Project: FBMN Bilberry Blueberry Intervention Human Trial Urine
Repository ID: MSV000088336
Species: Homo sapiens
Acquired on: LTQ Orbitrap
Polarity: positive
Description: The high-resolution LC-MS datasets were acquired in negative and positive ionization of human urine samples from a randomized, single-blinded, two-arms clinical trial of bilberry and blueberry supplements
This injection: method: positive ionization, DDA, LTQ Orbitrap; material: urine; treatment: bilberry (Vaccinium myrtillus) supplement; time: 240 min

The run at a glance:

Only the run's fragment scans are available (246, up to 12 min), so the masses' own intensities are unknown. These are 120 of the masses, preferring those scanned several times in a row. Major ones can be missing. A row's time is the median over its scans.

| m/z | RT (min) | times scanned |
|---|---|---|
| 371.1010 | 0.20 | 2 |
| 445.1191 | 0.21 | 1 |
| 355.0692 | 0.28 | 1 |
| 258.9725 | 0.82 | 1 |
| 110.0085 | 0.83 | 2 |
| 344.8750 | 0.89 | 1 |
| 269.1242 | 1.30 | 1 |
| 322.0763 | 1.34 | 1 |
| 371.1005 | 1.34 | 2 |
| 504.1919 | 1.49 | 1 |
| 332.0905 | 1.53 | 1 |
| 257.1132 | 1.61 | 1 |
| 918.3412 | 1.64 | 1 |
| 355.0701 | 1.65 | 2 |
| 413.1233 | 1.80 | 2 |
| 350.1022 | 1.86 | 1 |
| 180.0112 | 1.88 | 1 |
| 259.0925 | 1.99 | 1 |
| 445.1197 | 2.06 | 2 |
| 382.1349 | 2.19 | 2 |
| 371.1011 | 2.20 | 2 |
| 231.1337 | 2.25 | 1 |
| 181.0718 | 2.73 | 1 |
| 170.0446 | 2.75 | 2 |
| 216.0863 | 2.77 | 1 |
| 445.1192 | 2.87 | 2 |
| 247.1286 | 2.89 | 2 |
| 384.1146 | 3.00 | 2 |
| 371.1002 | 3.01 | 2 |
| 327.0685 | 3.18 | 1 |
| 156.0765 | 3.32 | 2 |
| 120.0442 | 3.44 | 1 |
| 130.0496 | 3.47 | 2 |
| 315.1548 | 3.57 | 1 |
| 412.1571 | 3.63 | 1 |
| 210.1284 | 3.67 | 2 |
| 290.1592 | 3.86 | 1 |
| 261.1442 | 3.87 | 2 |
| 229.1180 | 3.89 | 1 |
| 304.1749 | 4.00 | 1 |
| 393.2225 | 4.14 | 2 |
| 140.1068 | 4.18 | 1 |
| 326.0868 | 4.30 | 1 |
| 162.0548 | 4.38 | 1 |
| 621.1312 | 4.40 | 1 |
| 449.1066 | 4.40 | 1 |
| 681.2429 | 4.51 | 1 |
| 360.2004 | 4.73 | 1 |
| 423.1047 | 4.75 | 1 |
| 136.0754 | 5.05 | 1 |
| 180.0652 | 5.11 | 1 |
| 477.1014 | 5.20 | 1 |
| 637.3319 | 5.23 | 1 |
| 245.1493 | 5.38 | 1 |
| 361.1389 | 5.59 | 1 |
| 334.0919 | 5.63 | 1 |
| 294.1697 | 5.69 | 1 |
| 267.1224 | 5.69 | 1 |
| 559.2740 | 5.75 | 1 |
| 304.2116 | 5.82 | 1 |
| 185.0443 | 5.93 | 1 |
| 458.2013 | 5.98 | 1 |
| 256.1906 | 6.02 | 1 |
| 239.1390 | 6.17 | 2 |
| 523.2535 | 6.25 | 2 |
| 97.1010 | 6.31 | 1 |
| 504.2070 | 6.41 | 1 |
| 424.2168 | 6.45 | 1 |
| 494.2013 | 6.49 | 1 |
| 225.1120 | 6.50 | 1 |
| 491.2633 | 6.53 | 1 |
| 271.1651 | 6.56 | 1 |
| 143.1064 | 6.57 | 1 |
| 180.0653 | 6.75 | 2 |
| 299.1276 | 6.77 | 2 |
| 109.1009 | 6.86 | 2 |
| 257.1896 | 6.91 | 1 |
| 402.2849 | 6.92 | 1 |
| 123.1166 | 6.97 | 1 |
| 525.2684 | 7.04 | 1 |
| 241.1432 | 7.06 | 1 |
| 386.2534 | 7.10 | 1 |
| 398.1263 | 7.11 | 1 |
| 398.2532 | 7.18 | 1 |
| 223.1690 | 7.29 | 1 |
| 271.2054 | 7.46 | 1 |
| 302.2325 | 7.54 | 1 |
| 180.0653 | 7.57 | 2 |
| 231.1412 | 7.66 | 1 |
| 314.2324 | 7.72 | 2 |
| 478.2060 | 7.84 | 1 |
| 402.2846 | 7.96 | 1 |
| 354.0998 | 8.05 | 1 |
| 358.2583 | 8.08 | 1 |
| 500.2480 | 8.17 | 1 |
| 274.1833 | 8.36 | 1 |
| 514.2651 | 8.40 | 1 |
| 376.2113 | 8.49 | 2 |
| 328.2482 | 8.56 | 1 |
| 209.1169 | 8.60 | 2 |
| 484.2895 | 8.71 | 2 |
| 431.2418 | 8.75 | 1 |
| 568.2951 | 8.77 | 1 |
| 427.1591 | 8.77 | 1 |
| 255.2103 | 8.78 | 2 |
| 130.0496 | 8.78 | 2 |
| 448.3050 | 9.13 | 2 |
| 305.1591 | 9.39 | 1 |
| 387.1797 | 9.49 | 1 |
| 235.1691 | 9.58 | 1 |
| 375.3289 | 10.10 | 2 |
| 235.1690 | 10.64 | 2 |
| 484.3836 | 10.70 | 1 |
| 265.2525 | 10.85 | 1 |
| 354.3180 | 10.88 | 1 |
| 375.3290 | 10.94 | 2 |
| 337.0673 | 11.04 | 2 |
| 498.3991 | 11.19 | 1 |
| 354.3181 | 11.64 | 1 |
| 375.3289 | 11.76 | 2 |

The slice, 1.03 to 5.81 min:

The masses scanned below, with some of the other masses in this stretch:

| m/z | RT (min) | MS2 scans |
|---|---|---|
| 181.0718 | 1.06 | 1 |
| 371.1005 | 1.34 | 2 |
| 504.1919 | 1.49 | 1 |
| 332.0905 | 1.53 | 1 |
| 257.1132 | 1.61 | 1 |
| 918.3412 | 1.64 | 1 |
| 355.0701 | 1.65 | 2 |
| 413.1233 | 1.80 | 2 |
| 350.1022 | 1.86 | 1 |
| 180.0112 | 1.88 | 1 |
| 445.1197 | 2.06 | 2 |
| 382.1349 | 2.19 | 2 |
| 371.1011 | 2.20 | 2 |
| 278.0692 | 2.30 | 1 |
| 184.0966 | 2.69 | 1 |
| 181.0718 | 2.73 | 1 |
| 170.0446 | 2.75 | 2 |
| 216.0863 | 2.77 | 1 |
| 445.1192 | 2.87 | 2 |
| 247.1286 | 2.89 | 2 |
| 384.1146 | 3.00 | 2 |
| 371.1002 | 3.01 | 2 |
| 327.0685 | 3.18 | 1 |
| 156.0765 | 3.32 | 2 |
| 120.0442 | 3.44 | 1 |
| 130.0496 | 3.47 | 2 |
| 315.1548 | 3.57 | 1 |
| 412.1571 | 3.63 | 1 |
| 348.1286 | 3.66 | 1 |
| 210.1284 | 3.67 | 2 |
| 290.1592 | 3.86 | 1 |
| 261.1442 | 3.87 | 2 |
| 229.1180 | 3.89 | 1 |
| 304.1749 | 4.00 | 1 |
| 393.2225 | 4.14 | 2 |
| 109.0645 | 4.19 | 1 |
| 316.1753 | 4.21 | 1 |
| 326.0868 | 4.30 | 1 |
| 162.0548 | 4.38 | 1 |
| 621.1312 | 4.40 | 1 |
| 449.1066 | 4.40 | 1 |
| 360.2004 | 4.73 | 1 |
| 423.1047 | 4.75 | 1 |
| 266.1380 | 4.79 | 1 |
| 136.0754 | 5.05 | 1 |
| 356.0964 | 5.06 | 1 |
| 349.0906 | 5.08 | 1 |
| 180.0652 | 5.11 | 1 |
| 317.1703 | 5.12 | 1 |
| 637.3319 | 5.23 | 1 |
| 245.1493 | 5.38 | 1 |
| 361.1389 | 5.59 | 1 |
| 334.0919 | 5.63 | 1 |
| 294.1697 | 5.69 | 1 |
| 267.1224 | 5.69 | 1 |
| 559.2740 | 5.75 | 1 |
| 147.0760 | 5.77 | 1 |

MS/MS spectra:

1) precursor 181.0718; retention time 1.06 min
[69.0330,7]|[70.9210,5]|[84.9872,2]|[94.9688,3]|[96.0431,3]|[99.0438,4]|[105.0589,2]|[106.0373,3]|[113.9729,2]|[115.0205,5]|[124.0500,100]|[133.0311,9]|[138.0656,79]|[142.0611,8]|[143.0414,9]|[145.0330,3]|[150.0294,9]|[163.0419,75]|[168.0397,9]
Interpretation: C7H9N4O2+; most likely C7H8N4O2 as [M+H]+. No structure assigned.
Peak formulas, by exact mass:
m/z 69.0330 C4H5O+
m/z 99.0438 C5H7O2+ loss of C2H2N4
m/z 124.0500 C5H6N3O+ loss of C2H3NO
m/z 138.0656 C6H8N3O+ loss of HNCO
m/z 142.0611 C5H8N3O2+ loss of C2HN
m/z 150.0294 C6H4N3O2+ loss of CH5N
Chance of each structure for C7H8N4O2 [M+H]+:
1-methyl-8-methylidene-7,9-dihydro-3H-purine-2,6-dione, C=C1Nc2[nH]c(=O)n(C)c(=O)c2N1: 8%
Paraxanthine, Cn1c(O)nc2ncn(C)c2c1=O: 7%
1,9-dimethyl-3H-purine-2,6-dione, Cn1c(=O)[nH]c2c(ncn2C)c1=O: 5%
1-methyl-4a,8a-dihydropteridine-2,4-dione, CN1C(=O)NC(=O)C2N=CC=NC21: 5%
something else: 75%

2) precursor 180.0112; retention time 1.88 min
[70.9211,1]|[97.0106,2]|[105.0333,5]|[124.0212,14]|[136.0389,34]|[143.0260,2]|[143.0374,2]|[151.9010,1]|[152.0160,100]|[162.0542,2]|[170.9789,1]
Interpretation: Composition C8H6NO2S+; not identified further.
Peak formulas, by exact mass:
m/z 105.0333 C7H5O+ loss of CHNOS
m/z 124.0212 C6H6NS+ loss of C2O2
m/z 136.0389 C7H6NO2+ loss of CS
m/z 152.0160 C7H6NOS+ loss of CO

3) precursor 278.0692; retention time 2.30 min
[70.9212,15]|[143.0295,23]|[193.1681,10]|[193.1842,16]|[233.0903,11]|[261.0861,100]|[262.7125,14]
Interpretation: Ion formula probably C10H16NO6S+. A better scan would help confirm this. Some main peaks are unassigned, so the spectrum may be mixed.

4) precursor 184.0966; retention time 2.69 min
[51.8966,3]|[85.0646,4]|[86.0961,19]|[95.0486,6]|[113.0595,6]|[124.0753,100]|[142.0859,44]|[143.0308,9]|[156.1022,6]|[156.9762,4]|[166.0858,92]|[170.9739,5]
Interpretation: Composition C9H14NO3+; not identified further.
Peak formulas, by exact mass:
m/z 85.0646 C5H9O+ loss of C4H5NO2
m/z 86.0961 C5H12N+ loss of C4H2O3
m/z 95.0486 C6H7O+ loss of C3H7NO2
m/z 113.0595 C6H9O2+ loss of C3H5NO
m/z 124.0753 C7H10NO+ loss of C2H4O2
m/z 142.0859 C7H12NO2+ loss of C2H2O
m/z 156.1022 C8H14NO2+ loss of CO
m/z 166.0858 C9H12NO2+ loss of H2O

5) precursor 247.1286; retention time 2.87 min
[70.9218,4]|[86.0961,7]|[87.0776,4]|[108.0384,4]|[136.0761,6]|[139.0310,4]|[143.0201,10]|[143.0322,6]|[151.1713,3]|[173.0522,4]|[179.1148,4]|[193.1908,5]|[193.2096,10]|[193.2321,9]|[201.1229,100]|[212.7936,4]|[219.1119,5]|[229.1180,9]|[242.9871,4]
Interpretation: Ion formula probably C10H19N2O5+. A better scan would help confirm this.
Peak formulas, by exact mass:
m/z 86.0961 C5H12N+
m/z 136.0761 C8H10NO+
m/z 201.1229 C9H17N2O3+ loss of CH2O2
m/z 229.1180 C10H17N2O4+ loss of H2O

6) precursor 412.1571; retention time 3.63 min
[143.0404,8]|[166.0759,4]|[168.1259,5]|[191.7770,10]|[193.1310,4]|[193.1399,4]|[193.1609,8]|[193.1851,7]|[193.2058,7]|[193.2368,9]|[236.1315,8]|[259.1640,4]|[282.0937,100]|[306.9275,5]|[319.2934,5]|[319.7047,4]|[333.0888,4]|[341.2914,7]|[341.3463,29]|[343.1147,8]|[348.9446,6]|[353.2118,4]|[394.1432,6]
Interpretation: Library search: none. Formula candidates: C23H26NO4S+, score 0.16.

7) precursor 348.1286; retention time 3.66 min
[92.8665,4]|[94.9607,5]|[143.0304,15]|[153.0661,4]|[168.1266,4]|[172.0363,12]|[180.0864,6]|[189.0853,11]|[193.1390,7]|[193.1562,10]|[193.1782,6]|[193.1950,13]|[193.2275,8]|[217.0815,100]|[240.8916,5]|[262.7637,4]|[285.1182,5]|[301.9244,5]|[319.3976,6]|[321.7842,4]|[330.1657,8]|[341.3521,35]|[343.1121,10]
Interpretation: Composition C14H22NO9+; not identified further. A better scan would help confirm this. Some main peaks are unassigned, so the spectrum may be mixed.

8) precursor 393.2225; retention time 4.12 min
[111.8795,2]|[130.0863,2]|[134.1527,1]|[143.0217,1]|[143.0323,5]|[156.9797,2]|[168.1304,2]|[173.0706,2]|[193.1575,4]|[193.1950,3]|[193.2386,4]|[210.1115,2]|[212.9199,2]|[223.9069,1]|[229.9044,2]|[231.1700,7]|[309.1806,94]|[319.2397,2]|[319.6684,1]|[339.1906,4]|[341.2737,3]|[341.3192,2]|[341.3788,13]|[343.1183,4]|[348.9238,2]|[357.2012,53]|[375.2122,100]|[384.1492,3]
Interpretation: C17H33N2O8+; most likely C17H32N2O8 as [M+H]+. No structure assigned.
Peak formulas, by exact mass:
m/z 231.1700 C11H23N2O3+
m/z 309.1806 C16H25N2O4+
m/z 339.1906 C17H27N2O5+ loss of 3 H2O
m/z 357.2012 C17H29N2O6+ loss of 2 H2O
m/z 375.2122 C17H31N2O7+ loss of H2O

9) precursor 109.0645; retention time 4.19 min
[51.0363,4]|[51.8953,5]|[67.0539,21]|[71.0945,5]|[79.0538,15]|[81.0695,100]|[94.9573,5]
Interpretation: Composition C7H9O+; not identified further.
Peak formulas, by exact mass:
m/z 67.0539 C5H7+ loss of C2H2O
m/z 79.0538 C6H7+ loss of CH2O
m/z 81.0695 C6H9+ loss of CO

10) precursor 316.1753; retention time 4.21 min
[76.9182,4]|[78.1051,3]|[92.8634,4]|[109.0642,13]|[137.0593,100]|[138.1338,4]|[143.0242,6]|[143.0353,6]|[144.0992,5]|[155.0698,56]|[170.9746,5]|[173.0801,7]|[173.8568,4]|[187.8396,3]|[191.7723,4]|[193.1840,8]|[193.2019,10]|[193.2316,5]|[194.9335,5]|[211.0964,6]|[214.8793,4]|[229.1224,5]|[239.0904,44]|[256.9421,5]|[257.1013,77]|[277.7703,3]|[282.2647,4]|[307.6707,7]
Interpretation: Composition C15H26NO6+; not identified further. Class: Fatty Acyls.
Peak formulas, by exact mass:
m/z 109.0642 C7H9O+
m/z 137.0593 C8H9O2+
m/z 155.0698 C8H11O3+
m/z 173.0801 C8H13O4+
m/z 211.0964 C11H15O4+
m/z 239.0904 C12H15O5+
m/z 257.1013 C12H17O6+ loss of C3H9N

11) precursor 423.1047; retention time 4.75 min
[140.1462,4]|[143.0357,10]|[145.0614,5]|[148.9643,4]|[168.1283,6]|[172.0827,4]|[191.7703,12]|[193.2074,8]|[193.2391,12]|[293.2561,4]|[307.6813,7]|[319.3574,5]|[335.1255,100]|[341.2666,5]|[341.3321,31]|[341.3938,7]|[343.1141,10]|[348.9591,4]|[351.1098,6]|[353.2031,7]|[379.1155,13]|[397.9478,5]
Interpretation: Composition C21H20NaO8+; not identified further.
Peak formulas, by exact mass:
m/z 145.0614 C8H10NaO+
m/z 335.1255 C19H20NaO4+ loss of C2O4
m/z 379.1155 C20H20NaO6+ loss of CO2

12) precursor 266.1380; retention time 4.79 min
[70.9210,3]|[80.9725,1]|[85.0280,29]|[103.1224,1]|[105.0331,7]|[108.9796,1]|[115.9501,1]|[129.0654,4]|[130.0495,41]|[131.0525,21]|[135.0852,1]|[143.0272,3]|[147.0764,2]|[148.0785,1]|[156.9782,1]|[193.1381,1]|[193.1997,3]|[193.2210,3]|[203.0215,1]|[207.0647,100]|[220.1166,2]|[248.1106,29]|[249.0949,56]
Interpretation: Composition C14H20NO4+; not identified further.
Peak formulas, by exact mass:
m/z 85.0280 C4H5O2+
m/z 105.0331 C7H5O+
m/z 130.0495 C5H8NO3+
m/z 207.0647 C11H11O4+ loss of C3H9N

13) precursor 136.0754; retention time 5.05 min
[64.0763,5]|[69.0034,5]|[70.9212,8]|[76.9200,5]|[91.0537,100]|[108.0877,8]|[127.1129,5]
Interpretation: Composition C8H10NO+; not identified further.
Peak formulas, by exact mass:
m/z 91.0537 C7H7+ loss of CH3NO

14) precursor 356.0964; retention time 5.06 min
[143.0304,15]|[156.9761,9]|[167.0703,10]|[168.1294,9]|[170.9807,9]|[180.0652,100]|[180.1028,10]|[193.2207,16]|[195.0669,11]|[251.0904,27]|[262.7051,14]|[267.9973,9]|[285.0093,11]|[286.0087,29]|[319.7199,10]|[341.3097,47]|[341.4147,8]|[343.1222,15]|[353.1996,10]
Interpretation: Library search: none. No formula scored well. Losses from the precursor: C6H8O6 to 180.0652.

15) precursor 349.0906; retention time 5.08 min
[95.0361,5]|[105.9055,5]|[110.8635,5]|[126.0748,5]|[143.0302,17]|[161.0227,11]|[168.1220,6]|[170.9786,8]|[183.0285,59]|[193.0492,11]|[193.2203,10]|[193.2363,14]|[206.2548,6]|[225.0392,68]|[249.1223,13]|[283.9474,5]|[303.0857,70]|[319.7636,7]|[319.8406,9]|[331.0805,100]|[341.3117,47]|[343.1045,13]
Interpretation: Ion formula probably C17H17O8+. A better scan would help confirm this.
Peak formulas, by exact mass:
m/z 161.0227 C9H5O3+
m/z 183.0285 C8H7O5+
m/z 193.0492 C10H9O4+
m/z 225.0392 C10H9O6+
m/z 303.0857 C16H15O6+ loss of CH2O2
m/z 331.0805 C17H15O7+ loss of H2O
Chance of each structure for C17H16O8 [M+H]+:
COc1cc(O)c(C(C=O)C(O)CO)c2oc(=O)c3c(c12)CCC3=O: 9%
COc1cc(O)c(C(CO)C(O)C=O)c2oc(=O)c3c(c12)CCC3=O: 5%
COc1cc(O)c2c(c1OC)OC(c1ccc(O)c(O)c1)C(O)C2=O: 3%
something else: 83%

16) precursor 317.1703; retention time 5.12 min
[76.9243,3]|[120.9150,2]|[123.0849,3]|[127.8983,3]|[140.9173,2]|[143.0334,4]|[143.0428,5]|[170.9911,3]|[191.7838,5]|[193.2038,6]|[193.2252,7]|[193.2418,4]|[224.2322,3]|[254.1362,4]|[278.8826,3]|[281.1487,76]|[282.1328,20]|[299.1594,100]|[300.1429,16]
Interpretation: C14H25N2O6+; most likely C14H24N2O6 as [M+H]+. No structure assigned.
Peak formulas, by exact mass:
m/z 281.1487 C14H21N2O4+ loss of 2 H2O
m/z 282.1328 C14H20NO5+ loss of H2O + NH3
m/z 299.1594 C14H23N2O5+ loss of H2O
m/z 300.1429 C14H22NO6+ loss of NH3

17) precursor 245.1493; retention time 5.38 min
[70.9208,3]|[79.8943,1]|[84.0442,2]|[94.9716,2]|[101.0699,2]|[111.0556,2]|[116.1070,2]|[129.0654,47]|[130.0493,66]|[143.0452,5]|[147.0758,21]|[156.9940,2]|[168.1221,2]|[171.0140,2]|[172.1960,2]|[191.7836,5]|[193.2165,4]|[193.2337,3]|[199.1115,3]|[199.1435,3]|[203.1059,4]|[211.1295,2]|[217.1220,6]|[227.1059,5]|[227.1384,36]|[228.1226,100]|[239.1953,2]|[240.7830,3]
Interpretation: C11H21N2O4+; most likely C11H20N2O4 as [M+H]+. No structure assigned. Class: Carboxylic acids and derivatives.
Peak formulas, by exact mass:
m/z 129.0654 C5H9N2O2+
m/z 130.0493 C5H8NO3+
m/z 143.0452 C5H7N2O3+
m/z 147.0758 C5H11N2O3+ loss of C6H10O
m/z 227.1384 C11H19N2O3+ loss of H2O
m/z 228.1226 C11H18NO4+ loss of NH3
Chance of each structure for C11H20N2O4 [M+H]+:
isocaproylglutamine, CC(C)CCC(=O)NC(CCC(N)=O)C(=O)O: 8%
hexanoylglutamine, CCCCCC(=O)NC(CCC(N)=O)C(=O)O: 7%
something else: 85%

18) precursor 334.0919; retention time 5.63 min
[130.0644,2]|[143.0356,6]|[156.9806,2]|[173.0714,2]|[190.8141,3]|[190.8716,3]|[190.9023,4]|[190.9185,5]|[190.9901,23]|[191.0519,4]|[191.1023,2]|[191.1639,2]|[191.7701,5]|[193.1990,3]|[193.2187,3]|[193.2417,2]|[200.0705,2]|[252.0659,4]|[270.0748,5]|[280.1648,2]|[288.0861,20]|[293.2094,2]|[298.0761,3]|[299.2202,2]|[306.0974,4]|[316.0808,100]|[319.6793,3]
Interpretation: C16H16NO7+; most likely C16H15NO7 as [M+H]+. No structure assigned.
Peak formulas, by exact mass:
m/z 252.0659 C15H10NO3+
m/z 270.0748 C15H12NO4+ loss of CH2O2 + H2O
m/z 288.0861 C15H14NO5+ loss of CH2O2
m/z 316.0808 C16H14NO6+ loss of H2O

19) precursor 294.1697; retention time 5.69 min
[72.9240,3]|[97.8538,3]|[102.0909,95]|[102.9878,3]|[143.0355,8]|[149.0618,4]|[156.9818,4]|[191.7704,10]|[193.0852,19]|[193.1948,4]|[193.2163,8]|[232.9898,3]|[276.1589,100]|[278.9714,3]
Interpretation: Composition C16H24NO4+; not identified further.
Peak formulas, by exact mass:
m/z 102.0909 C5H12NO+
m/z 193.0852 C11H13O3+
m/z 276.1589 C16H22NO3+ loss of H2O

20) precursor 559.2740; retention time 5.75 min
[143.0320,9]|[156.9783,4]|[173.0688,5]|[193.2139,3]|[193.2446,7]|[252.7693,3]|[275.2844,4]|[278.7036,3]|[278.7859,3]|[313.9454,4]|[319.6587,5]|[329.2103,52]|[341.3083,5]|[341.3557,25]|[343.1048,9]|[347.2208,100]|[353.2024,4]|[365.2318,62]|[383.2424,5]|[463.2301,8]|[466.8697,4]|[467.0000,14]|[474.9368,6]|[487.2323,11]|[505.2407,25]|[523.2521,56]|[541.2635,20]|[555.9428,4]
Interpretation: Composition C27H43O12+; not identified further. Class: Steroids and steroid derivatives.
Peak formulas, by exact mass:
m/z 329.2103 C21H29O3+
m/z 347.2208 C21H31O4+
m/z 365.2318 C21H33O5+
m/z 383.2424 C21H35O6+
m/z 463.2301 C25H35O8+
m/z 487.2323 C27H35O8+
m/z 505.2407 C27H37O9+ loss of 3 H2O
m/z 523.2521 C27H39O10+ loss of 2 H2O
m/z 541.2635 C27H41O11+ loss of H2O

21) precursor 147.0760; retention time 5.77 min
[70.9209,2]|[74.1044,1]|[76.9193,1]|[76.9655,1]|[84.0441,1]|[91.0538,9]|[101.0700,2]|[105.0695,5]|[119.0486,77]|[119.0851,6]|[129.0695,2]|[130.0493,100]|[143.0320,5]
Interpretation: Best structure, with high confidence: Glutamine, NC(=O)CCC(N)C(=O)O (C5H10N2O3, [M+H]+).
Peak formulas, by exact mass:
m/z 130.0493 C5H8NO3+ loss of NH3
Chance of each structure for C5H10N2O3 [M+H]+:
Glutamine, NC(=O)CCC(N)C(=O)O: 93%
something else: 7%

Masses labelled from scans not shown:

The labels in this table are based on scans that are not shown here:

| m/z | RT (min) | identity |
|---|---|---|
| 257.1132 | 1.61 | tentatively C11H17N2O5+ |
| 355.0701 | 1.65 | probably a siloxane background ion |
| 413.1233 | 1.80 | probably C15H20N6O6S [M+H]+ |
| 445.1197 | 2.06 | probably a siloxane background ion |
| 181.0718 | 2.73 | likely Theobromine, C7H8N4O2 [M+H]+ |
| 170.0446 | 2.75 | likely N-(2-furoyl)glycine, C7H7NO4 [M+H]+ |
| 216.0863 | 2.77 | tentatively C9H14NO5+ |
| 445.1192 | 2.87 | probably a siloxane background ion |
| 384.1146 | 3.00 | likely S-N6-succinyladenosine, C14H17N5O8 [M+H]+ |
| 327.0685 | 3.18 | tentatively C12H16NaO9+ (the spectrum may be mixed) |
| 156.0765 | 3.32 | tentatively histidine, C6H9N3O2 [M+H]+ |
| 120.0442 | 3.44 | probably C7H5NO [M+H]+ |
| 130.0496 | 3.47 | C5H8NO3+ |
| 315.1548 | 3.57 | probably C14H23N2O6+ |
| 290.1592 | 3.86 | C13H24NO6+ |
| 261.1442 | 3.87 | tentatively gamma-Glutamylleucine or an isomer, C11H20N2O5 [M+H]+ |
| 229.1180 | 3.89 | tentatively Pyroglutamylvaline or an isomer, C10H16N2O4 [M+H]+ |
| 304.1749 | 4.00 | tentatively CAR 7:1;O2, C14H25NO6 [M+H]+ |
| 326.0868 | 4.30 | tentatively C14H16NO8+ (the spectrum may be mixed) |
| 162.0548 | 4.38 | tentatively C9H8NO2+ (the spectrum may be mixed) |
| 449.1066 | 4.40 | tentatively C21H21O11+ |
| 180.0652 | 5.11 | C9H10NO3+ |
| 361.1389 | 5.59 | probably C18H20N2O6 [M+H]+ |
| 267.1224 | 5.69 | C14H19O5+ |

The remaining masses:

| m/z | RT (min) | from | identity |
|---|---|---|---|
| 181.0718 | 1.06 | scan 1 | probably C7H8N4O2 [M+H]+ |
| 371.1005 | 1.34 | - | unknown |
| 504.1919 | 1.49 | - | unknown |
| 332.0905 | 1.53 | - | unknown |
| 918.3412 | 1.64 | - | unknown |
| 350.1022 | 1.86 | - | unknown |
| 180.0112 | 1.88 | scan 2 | C8H6NO2S+ |
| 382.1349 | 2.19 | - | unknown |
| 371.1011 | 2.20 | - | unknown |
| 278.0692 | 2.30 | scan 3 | tentatively C10H16NO6S+ (the spectrum may be mixed) |
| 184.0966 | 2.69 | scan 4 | C9H14NO3+ |
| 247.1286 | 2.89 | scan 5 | tentatively C10H19N2O5+ |
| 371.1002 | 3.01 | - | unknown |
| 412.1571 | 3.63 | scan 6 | unknown |
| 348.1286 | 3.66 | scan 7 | probably C14H22NO9+ (the spectrum may be mixed) |
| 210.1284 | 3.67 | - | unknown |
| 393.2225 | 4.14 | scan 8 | probably C17H32N2O8 [M+H]+ |
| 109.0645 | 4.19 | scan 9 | C7H9O+ |
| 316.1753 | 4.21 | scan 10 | C15H26NO6+ |
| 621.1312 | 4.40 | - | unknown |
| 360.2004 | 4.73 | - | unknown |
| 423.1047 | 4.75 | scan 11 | C21H20NaO8+ |
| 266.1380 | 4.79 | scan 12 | C14H20NO4+ |
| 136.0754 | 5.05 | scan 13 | C8H10NO+ |
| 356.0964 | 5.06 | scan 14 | unknown |
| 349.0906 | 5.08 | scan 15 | tentatively C17H17O8+ |
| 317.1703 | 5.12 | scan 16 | probably C14H24N2O6 [M+H]+ |
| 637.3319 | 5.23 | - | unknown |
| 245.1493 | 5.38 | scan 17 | probably C11H20N2O4 [M+H]+ |
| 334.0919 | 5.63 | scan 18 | probably C16H15NO7 [M+H]+ |
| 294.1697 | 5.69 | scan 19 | C16H24NO4+ |
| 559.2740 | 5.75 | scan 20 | C27H43O12+ |
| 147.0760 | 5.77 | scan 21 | Glutamine, C5H10N2O3 [M+H]+ |